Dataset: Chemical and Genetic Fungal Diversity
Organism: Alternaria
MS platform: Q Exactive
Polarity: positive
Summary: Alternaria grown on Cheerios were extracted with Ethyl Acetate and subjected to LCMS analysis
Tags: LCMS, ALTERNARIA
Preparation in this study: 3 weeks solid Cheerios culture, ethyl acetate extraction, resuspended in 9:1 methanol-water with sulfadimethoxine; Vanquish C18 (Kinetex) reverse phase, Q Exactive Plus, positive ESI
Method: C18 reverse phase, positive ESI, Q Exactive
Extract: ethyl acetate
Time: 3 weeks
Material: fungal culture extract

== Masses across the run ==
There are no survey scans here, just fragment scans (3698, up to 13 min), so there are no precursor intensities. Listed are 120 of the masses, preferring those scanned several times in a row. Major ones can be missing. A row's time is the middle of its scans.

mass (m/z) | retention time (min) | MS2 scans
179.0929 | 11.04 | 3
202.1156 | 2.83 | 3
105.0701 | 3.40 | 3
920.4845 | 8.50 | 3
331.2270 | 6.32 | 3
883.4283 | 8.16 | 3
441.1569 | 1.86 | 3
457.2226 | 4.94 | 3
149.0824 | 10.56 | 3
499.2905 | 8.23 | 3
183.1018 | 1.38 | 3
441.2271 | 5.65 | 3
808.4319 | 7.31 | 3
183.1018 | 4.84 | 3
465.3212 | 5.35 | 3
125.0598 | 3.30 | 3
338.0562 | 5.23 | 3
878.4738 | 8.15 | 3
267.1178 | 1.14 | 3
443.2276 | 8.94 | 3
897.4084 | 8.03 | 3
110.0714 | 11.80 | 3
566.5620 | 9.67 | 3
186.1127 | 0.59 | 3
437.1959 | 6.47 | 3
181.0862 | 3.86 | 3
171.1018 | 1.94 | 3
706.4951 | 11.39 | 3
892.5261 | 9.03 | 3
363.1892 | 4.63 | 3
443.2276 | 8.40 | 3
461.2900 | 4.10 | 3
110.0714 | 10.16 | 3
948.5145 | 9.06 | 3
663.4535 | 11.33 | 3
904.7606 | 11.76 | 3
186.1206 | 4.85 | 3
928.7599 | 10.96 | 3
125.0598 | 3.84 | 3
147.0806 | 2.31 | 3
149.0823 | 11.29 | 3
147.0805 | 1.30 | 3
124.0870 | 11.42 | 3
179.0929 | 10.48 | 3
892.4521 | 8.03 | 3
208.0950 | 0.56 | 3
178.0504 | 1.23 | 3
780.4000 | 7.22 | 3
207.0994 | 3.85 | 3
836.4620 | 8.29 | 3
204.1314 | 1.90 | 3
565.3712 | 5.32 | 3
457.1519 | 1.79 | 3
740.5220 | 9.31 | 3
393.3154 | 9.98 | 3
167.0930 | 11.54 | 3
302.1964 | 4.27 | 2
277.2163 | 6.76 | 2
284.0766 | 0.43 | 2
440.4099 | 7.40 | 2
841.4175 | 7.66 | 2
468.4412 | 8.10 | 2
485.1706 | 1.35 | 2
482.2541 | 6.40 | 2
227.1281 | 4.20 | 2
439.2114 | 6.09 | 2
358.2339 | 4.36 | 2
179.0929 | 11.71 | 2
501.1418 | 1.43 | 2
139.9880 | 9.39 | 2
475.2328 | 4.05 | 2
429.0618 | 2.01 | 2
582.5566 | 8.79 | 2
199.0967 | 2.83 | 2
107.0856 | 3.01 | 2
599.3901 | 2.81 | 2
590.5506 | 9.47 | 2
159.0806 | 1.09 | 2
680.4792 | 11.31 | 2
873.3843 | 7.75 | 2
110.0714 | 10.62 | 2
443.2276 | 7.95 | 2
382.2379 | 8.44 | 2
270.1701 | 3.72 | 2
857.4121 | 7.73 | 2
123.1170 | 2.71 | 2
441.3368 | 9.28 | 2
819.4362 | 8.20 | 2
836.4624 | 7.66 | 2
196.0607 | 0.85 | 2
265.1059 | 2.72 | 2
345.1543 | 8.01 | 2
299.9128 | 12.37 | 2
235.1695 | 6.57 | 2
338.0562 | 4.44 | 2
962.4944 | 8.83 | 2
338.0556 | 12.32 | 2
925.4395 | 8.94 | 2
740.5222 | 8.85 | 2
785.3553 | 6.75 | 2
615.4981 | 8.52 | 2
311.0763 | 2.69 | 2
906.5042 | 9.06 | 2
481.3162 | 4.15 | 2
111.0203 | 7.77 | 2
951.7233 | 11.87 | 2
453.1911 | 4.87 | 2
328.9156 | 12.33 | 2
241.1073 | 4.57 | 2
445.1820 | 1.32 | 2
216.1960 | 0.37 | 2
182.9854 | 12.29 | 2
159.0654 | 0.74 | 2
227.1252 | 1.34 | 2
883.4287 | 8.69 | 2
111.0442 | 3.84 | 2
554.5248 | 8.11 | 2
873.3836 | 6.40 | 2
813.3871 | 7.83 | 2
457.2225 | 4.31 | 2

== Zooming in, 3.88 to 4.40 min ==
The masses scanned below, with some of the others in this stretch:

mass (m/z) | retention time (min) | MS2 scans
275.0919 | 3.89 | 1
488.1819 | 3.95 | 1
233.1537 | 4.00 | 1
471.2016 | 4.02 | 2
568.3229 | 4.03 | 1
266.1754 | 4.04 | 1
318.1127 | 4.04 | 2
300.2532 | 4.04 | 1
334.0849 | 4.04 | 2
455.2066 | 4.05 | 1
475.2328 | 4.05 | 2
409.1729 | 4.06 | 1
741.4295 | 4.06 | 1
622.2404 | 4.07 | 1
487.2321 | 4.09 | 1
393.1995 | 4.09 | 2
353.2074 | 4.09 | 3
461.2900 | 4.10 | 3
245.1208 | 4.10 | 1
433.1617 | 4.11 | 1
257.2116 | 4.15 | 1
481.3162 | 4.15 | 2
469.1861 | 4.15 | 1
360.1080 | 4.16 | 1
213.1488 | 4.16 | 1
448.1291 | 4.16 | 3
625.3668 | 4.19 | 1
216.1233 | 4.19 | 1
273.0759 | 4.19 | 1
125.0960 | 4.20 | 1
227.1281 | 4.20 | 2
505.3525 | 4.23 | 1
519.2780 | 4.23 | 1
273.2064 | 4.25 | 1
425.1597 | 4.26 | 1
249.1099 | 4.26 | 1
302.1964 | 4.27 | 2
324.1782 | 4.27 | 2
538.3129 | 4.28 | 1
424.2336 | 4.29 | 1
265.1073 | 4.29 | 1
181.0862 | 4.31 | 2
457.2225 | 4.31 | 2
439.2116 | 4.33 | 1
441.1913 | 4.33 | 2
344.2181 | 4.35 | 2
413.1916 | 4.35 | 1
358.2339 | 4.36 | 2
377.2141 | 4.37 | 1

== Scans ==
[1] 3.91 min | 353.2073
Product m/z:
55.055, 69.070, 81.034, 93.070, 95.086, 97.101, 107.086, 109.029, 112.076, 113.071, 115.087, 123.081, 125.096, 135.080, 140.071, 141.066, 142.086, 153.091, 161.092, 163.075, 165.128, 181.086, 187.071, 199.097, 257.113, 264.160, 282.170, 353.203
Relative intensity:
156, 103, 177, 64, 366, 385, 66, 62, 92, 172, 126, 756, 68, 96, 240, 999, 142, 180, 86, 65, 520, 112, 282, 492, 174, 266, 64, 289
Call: Composition C18H29N2O5+; not identified further. This scan alone may not settle the call.
Peaks: 55.055: C4H7+ | 69.070: C5H9+ | 81.034: C5H5O+ | 93.070: C7H9+ | 95.086: C7H11+ | 97.101: C7H13+ | 107.086: C8H11+ | 109.029: C6H5O2+ | 112.076: C6H10NO+ | 113.071: C5H9N2O+ | 115.087: C5H11N2O+ | 123.081: C8H11O+ | 125.096: C8H13O+ | 135.080: C9H11O+ | 140.071: C7H10NO2+ | 141.066: C6H9N2O2+ | 142.086: C7H12NO2+ | 153.091: C9H13O2+ | 161.092: C6H13N2O3+ | 163.075: C10H11O2+ | 165.128: C11H17O+ | 181.086: C10H13O3+ | 187.071: C7H11N2O4+ | 199.097: C10H15O4+ | 257.113: C11H17N2O5+ loss of C7H12 | 264.160: C15H22NO3+ loss of C3H7NO2 | 282.170: C15H24NO4+ loss of C3H5NO | 353.203: C18H29N2O5+ precursor

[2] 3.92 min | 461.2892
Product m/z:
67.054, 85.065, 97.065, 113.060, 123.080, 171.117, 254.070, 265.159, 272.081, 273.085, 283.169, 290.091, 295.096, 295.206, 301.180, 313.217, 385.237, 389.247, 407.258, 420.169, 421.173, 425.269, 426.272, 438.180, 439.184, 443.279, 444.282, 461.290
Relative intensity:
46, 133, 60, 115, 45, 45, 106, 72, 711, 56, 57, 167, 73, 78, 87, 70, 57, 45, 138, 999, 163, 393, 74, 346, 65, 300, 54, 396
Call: Composition C27H41O6+; not identified further. Some main peaks are unassigned, so the spectrum may be mixed.

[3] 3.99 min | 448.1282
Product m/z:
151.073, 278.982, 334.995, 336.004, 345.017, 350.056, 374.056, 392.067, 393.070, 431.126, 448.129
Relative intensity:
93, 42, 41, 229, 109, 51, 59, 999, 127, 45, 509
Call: Likely metal adduct ion.

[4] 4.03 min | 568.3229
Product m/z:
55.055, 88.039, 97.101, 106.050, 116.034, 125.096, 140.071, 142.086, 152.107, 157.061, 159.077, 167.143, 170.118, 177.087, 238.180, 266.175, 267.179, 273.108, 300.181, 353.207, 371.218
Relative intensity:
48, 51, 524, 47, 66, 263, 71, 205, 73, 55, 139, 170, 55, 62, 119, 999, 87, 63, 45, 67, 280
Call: Formula candidates: C28H46N3O9+, score 0.75. If C28H46N3O9+: assigned ions: 371.218 C18H31N2O6+, 353.207 C18H29N2O5+, 300.181 C15H26NO5+, 273.108 C11H17N2O6+, 266.175 C15H24NO3+, 238.180 C14H24NO2+, 177.087 C6H13N2O4+, 170.118 C9H16NO2+, 167.143 C11H19O+, 159.077 C6H11N2O3+, 157.061 C6H9N2O3+, 152.107 C9H14NO+, 142.086 C7H12NO2+, 140.071 C7H10NO2+, 125.096 C8H13O+, 116.034 C4H6NO3+, 106.050 C3H8NO3+, 97.101 C7H13+, 88.039 C3H6NO2+, 55.055 C4H7+.

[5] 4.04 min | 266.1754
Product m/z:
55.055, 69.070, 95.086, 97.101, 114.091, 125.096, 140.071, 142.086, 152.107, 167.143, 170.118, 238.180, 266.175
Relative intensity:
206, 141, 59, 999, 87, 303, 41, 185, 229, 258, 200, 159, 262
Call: Composition C15H24NO3+; not identified further.
Peaks: 55.055: C4H7+ | 69.070: C5H9+ | 95.086: C7H11+ | 97.101: C7H13+ | 114.091: C6H12NO+ | 125.096: C8H13O+ | 140.071: C7H10NO2+ | 142.086: C7H12NO2+ | 152.107: C9H14NO+ | 167.143: C11H19O+ loss of C4H5NO2 | 170.118: C9H16NO2+ loss of C6H8O | 238.180: C14H24NO2+ loss of CO | 266.175: C15H24NO3+ precursor

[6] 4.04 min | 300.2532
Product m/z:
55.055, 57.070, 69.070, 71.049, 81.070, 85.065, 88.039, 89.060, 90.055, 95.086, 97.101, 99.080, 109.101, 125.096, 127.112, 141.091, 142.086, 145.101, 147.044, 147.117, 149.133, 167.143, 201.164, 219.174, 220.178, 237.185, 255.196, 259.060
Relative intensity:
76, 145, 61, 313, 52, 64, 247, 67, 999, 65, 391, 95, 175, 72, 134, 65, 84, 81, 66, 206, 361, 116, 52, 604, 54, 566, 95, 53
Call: The ion is best explained as C17H34NO3+.
Peaks: 55.055: C4H7+ | 57.070: C4H9+ | 69.070: C5H9+ | 71.049: C4H7O+ | 81.070: C6H9+ | 85.065: C5H9O+ | 88.039: C3H6NO2+ | 90.055: C3H8NO2+ | 95.086: C7H11+ | 97.101: C7H13+ | 99.080: C6H11O+ | 109.101: C8H13+ | 125.096: C8H13O+ | 127.112: C8H15O+ | 141.091: C8H13O2+ | 142.086: C7H12NO2+ | 145.101: C11H13+ | 147.117: C11H15+ | 149.133: C11H17+ | 167.143: C11H19O+ | 201.164: C15H21+ | 219.174: C15H23O+ | 237.185: C15H25O2+ | 255.196: C15H27O3+ loss of C2H7N

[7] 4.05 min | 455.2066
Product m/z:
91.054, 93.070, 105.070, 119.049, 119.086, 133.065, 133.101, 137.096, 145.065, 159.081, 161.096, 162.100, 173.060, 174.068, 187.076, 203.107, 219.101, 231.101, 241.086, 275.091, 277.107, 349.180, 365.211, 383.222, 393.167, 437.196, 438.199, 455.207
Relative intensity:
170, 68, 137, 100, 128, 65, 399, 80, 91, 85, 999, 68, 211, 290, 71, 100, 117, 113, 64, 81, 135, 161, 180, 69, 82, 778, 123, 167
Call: Composition C26H31O7+; not identified further.
Peaks: 91.054: C7H7+ | 93.070: C7H9+ | 105.070: C8H9+ | 119.049: C8H7O+ | 119.086: C9H11+ | 133.065: C9H9O+ | 133.101: C10H13+ | 137.096: C9H13O+ | 145.065: C10H9O+ | 159.081: C11H11O+ | 161.096: C11H13O+ | 173.060: C11H9O2+ | 174.068: C11H10O2+• | 187.076: C12H11O2+ | 203.107: C13H15O2+ | 219.101: C13H15O3+ | 231.101: C14H15O3+ | 241.086: C15H13O3+ | 275.091: C15H15O5+ | 277.107: C15H17O5+ | 349.180: C23H25O3+ | 365.211: C24H29O3+ loss of C2H2O4 | 383.222: C24H31O4+ loss of C2O3 | 437.196: C26H29O6+ loss of H2O | 455.207: C26H31O7+ precursor

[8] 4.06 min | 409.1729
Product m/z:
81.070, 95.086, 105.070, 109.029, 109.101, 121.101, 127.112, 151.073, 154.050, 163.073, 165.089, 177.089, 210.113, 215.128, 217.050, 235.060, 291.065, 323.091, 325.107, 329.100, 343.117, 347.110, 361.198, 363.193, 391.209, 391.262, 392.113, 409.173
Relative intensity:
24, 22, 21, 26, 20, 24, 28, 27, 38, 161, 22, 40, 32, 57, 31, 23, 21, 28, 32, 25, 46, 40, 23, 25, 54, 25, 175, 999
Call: By mass alone: 154.050 C7H8NO3+, 127.112 C8H15O+, 109.101 C8H13+, 109.029 C6H5O2+, 105.070 C8H9+, 95.086 C7H11+, 81.070 C6H9+.

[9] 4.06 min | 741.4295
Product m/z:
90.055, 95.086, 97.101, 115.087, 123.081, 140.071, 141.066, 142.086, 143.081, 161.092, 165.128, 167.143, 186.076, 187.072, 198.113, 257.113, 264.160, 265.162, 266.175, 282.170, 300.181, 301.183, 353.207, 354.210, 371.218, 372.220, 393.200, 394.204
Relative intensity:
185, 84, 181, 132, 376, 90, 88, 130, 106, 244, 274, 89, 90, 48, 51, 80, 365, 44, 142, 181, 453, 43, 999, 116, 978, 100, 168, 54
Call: Possibly a dimer of the ion at 371.218. Formula candidates: C36H61N4O12+, score 0.13. By mass alone: 167.143 C11H19O+, 165.128 C11H17O+, 161.092 C6H13N2O3+, 143.081 C6H11N2O2+, 142.086 C7H12NO2+, 141.066 C6H9N2O2+, 140.071 C7H10NO2+, 123.081 C8H11O+, 115.087 C5H11N2O+, 97.101 C7H13+, 95.086 C7H11+, 90.055 C3H8NO2+.

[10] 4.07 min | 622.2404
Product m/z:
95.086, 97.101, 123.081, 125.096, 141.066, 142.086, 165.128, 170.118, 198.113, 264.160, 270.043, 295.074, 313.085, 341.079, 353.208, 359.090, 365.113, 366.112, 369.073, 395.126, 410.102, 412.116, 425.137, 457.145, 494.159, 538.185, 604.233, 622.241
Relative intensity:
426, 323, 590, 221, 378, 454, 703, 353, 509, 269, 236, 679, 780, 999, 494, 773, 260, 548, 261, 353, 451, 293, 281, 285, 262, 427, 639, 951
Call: Formula candidates: C30H33FN7O7+, score 0.70; C32H36N3O10+, score 0.15; C35H37NNaO8+, score 0.15. Top candidate: [M+H]+ of C30H32FN7O7. If C30H33FN7O7+: assigned ions: 604.233 C30H31FN7O6+, 494.159 C23H21FN7O5+, 359.090 C15H12FN6O4+, 313.085 C14H10FN6O2+, 198.113 C10H16NO3+, 170.118 C9H16NO2+, 165.128 C11H17O+, 142.086 C7H12NO2+, 141.066 C6H9N2O2+, 125.096 C8H13O+, 123.081 C8H11O+, 97.101 C7H13+, 95.086 C7H11+.

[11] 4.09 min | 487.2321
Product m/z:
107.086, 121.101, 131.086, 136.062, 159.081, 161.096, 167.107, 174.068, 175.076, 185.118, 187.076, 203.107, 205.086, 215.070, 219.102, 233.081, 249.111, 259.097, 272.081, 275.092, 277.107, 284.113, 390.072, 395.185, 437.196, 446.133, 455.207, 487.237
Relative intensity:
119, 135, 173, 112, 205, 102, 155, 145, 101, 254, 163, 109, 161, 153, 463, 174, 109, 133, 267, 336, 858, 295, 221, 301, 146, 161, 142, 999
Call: Formula candidates: C27H35O8+, score 0.24. By mass alone: 167.107 C10H15O2+, 136.062 C5H6N5+, 131.086 C10H11+, 107.086 C8H11+.

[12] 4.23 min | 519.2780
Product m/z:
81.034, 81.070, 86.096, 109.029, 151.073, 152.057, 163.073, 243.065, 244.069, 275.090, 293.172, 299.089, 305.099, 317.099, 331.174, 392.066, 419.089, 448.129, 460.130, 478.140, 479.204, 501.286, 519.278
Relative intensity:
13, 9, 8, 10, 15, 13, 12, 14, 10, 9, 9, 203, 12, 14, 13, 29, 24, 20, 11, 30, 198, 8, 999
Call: Tentative composition C24H40N4NaO7+. This scan alone may not settle the call.

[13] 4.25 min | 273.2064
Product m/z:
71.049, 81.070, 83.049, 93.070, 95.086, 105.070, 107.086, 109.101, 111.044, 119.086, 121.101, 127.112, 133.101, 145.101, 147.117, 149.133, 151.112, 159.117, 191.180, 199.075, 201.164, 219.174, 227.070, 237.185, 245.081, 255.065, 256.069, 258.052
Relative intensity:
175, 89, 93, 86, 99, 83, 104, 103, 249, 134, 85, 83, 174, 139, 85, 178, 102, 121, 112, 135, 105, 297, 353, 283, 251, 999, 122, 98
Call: Composition C15H29O4+; not identified further. This ion alone may not settle the call.
Peaks: 71.049: C4H7O+ | 81.070: C6H9+ | 83.049: C5H7O+ | 93.070: C7H9+ | 95.086: C7H11+ | 105.070: C8H9+ | 107.086: C8H11+ | 109.101: C8H13+ | 111.044: C6H7O2+ | 119.086: C9H11+ | 127.112: C8H15O+ | 133.101: C10H13+ | 145.101: C11H13+ | 147.117: C11H15+ | 149.133: C11H17+ | 159.117: C12H15+ | 191.180: C14H23+ | 201.164: C15H21+ | 219.174: C15H23O+ loss of 3 H2O | 237.185: C15H25O2+ loss of 2 H2O

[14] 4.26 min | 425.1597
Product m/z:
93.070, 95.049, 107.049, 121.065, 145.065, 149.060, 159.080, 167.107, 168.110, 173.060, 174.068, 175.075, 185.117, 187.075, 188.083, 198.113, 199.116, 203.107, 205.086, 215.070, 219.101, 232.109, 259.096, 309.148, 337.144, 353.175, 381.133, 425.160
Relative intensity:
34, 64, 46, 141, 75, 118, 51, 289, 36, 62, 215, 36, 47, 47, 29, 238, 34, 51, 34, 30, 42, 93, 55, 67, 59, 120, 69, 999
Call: C24H25O7+; most likely C24H24O7 as [M+H]+. No structure assigned.
Peaks: 93.070: C7H9+ | 95.049: C6H7O+ | 107.049: C7H7O+ | 121.065: C8H9O+ | 145.065: C10H9O+ | 149.060: C9H9O2+ | 159.080: C11H11O+ | 167.107: C10H15O2+ | 173.060: C11H9O2+ | 174.068: C11H10O2+• | 175.075: C11H11O2+ | 185.117: C10H17O3+ | 187.075: C12H11O2+ | 188.083: C12H12O2+• | 203.107: C13H15O2+ | 205.086: C12H13O3+ | 215.070: C13H11O3+ | 219.101: C13H15O3+ | 232.109: C14H16O3+• | 259.096: C15H15O4+ | 309.148: C20H21O3+ | 337.144: C21H21O4+ loss of C3H4O3 | 353.175: C22H25O4+ loss of C2O3 | 381.133: C22H21O6+ loss of C2H4O | 425.160: C24H25O7+ precursor

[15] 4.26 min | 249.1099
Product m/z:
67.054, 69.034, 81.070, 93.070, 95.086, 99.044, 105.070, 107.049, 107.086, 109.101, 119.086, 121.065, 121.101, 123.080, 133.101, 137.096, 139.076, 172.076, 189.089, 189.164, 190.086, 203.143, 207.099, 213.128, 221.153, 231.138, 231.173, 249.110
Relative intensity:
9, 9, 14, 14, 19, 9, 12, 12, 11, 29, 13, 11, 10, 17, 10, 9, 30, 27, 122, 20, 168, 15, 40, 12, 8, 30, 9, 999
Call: C12H18NaO4+; most likely C12H18O4 as [M+Na]+. No structure assigned. This ion alone may not settle the call.
Peaks: 67.054: C5H7+ | 69.034: C4H5O+ | 81.070: C6H9+ | 93.070: C7H9+ | 95.086: C7H11+ | 99.044: C5H7O2+ | 105.070: C8H9+ | 107.049: C7H7O+ | 107.086: C8H11+ | 109.101: C8H13+ | 119.086: C9H11+ | 121.065: C8H9O+ | 123.080: C8H11O+ | 133.101: C10H13+ | 137.096: C9H13O+ | 139.076: C8H11O2+ | 189.089: C10H14NaO2+ loss of C2H4O2 | 207.099: C10H16NaO3+ loss of C2H2O | 249.110: C12H18NaO4+ precursor

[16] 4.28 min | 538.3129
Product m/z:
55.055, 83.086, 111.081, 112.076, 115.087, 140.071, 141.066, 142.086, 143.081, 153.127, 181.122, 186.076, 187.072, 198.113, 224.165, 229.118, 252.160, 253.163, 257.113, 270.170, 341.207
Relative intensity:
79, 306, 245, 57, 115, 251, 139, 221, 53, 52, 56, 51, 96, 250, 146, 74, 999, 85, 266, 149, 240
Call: Formula candidates: C27H44N3O8+, score 0.59. If C27H44N3O8+: fragment formulas: 341.207 C17H29N2O5+, 270.170 C14H24NO4+, 257.113 C11H17N2O5+, 252.160 C14H22NO3+, 229.118 C10H17N2O4+, 224.165 C13H22NO2+, 198.113 C10H16NO3+, 187.072 C7H11N2O4+, 186.076 C8H12NO4+, 181.122 C11H17O2+, 153.127 C10H17O+, 143.081 C6H11N2O2+, 142.086 C7H12NO2+, 141.066 C6H9N2O2+, 140.071 C7H10NO2+, 115.087 C5H11N2O+, 112.076 C6H10NO+, 111.081 C7H11O+, 83.086 C6H11+, 55.055 C4H7+.

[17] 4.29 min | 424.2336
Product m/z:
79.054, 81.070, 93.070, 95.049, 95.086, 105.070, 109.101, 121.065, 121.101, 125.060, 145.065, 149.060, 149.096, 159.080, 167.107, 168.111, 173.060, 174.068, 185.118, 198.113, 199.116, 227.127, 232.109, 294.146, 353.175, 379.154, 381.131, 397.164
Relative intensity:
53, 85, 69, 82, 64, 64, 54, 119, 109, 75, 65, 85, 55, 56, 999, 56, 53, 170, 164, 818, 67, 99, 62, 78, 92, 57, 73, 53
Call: Tentative composition C22H34NO7+. This ion alone may not settle the call.
Peaks: 79.054: C6H7+ | 81.070: C6H9+ | 93.070: C7H9+ | 95.049: C6H7O+ | 95.086: C7H11+ | 105.070: C8H9+ | 109.101: C8H13+ | 121.065: C8H9O+ | 125.060: C7H9O2+ | 145.065: C10H9O+ | 149.060: C9H9O2+ | 149.096: C10H13O+ | 159.080: C11H11O+ | 167.107: C10H15O2+ | 173.060: C11H9O2+ | 174.068: C11H10O2+• | 185.118: C10H17O3+ | 198.113: C10H16NO3+ | 227.127: C12H19O4+ | 353.175: C22H25O4+

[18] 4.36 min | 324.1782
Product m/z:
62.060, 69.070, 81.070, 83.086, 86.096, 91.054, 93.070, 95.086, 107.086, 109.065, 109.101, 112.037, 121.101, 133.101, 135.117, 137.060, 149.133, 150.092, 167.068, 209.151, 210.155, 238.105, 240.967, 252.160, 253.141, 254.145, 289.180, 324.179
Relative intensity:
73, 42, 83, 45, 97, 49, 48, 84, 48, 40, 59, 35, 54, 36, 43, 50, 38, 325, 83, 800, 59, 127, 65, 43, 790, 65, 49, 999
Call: C15H27NNaO5+; most likely C15H27NO5 as [M+Na]+. No structure assigned.
Ranked candidates for C15H27NO5 [M+Na]+: CC(NC(=O)C(C)C1CCC(CC(O)C(C)C)O1)C(=O)O (in silico) 6% | CCC(O)C(C)C1CCC(C(C)C(=O)NC(C)C(=O)O)O1 (in silico) 5% | something else 89%
Peaks: 62.060: C2H8NO+ | 69.070: C5H9+ | 81.070: C6H9+ | 83.086: C6H11+ | 86.096: C5H12N+ | 91.054: C7H7+ | 93.070: C7H9+ | 95.086: C7H11+ | 107.086: C8H11+ | 109.065: C7H9O+ | 109.101: C8H13+ | 112.037: C3H7NNaO2+ | 133.101: C10H13+ | 135.117: C10H15+ | 137.060: C8H9O2+ | 149.133: C11H17+ | 150.092: C9H12NO+ | 167.068: C7H12NaO3+ | 209.151: C11H22NaO2+ | 238.105: C10H17NNaO4+ loss of C5H10O | 252.160: C14H22NO3+ | 253.141: C12H22NaO4+ loss of C3H5NO | 324.179: C15H27NNaO5+ precursor

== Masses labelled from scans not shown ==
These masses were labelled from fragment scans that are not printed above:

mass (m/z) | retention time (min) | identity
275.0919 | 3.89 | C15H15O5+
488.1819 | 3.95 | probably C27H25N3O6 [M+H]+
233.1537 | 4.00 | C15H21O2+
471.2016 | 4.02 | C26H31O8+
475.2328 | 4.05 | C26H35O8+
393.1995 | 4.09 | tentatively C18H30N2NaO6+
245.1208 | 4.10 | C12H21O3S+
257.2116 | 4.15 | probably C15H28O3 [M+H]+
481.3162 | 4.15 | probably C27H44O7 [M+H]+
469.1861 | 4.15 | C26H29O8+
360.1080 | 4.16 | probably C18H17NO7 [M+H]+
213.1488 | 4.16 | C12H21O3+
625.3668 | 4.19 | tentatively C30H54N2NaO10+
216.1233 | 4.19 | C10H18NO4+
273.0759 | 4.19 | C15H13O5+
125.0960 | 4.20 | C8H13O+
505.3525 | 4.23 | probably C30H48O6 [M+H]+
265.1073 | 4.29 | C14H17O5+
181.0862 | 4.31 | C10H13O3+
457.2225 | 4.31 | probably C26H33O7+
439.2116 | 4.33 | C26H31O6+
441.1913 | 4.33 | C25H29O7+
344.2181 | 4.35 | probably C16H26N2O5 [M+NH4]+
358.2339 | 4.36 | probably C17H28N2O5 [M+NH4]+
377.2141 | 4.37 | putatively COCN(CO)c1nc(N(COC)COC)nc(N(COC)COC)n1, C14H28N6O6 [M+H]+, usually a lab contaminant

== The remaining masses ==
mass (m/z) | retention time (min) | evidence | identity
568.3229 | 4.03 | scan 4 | unlabelled
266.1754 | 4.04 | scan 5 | C15H24NO3+
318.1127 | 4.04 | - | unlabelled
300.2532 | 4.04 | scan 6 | C17H34NO3+
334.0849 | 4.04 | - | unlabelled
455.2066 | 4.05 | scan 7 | C26H31O7+
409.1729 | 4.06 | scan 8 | unlabelled
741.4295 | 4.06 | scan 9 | unlabelled
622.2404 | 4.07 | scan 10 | unlabelled
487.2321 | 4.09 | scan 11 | unlabelled
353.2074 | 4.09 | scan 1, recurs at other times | probably C18H29N2O5+ (perhaps background, or a peak's tail)
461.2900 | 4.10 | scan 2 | probably C27H41O6+ (the spectrum may be mixed)
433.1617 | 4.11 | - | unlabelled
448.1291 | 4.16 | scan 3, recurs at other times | probably a metal adduct ion (perhaps background, or a peak's tail)
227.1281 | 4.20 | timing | probably [M+H]+ of the molecule that gives 249.1099 (C12H18O4)
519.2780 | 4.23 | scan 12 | tentatively C24H40N4NaO7+
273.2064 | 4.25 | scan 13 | probably C15H29O4+
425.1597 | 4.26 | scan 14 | probably C24H24O7 [M+H]+
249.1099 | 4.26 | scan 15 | probably C12H18O4 [M+Na]+
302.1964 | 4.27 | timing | probably [M+H]+ of the molecule that gives 324.1782 (C15H27NO5)
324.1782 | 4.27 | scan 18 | probably C15H27NO5 [M+Na]+
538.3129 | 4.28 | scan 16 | unlabelled
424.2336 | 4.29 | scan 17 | tentatively C22H34NO7+
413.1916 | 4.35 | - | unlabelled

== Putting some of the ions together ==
- At 4.26 min, 2 masses probably come from one molecule, C12H18O4: 249.1099 [M+Na]+ and 227.1281 [M+H]+.
- At 4.27 min, 2 masses probably come from one molecule, C15H27NO5: 324.1782 [M+Na]+ and 302.1964 [M+H]+.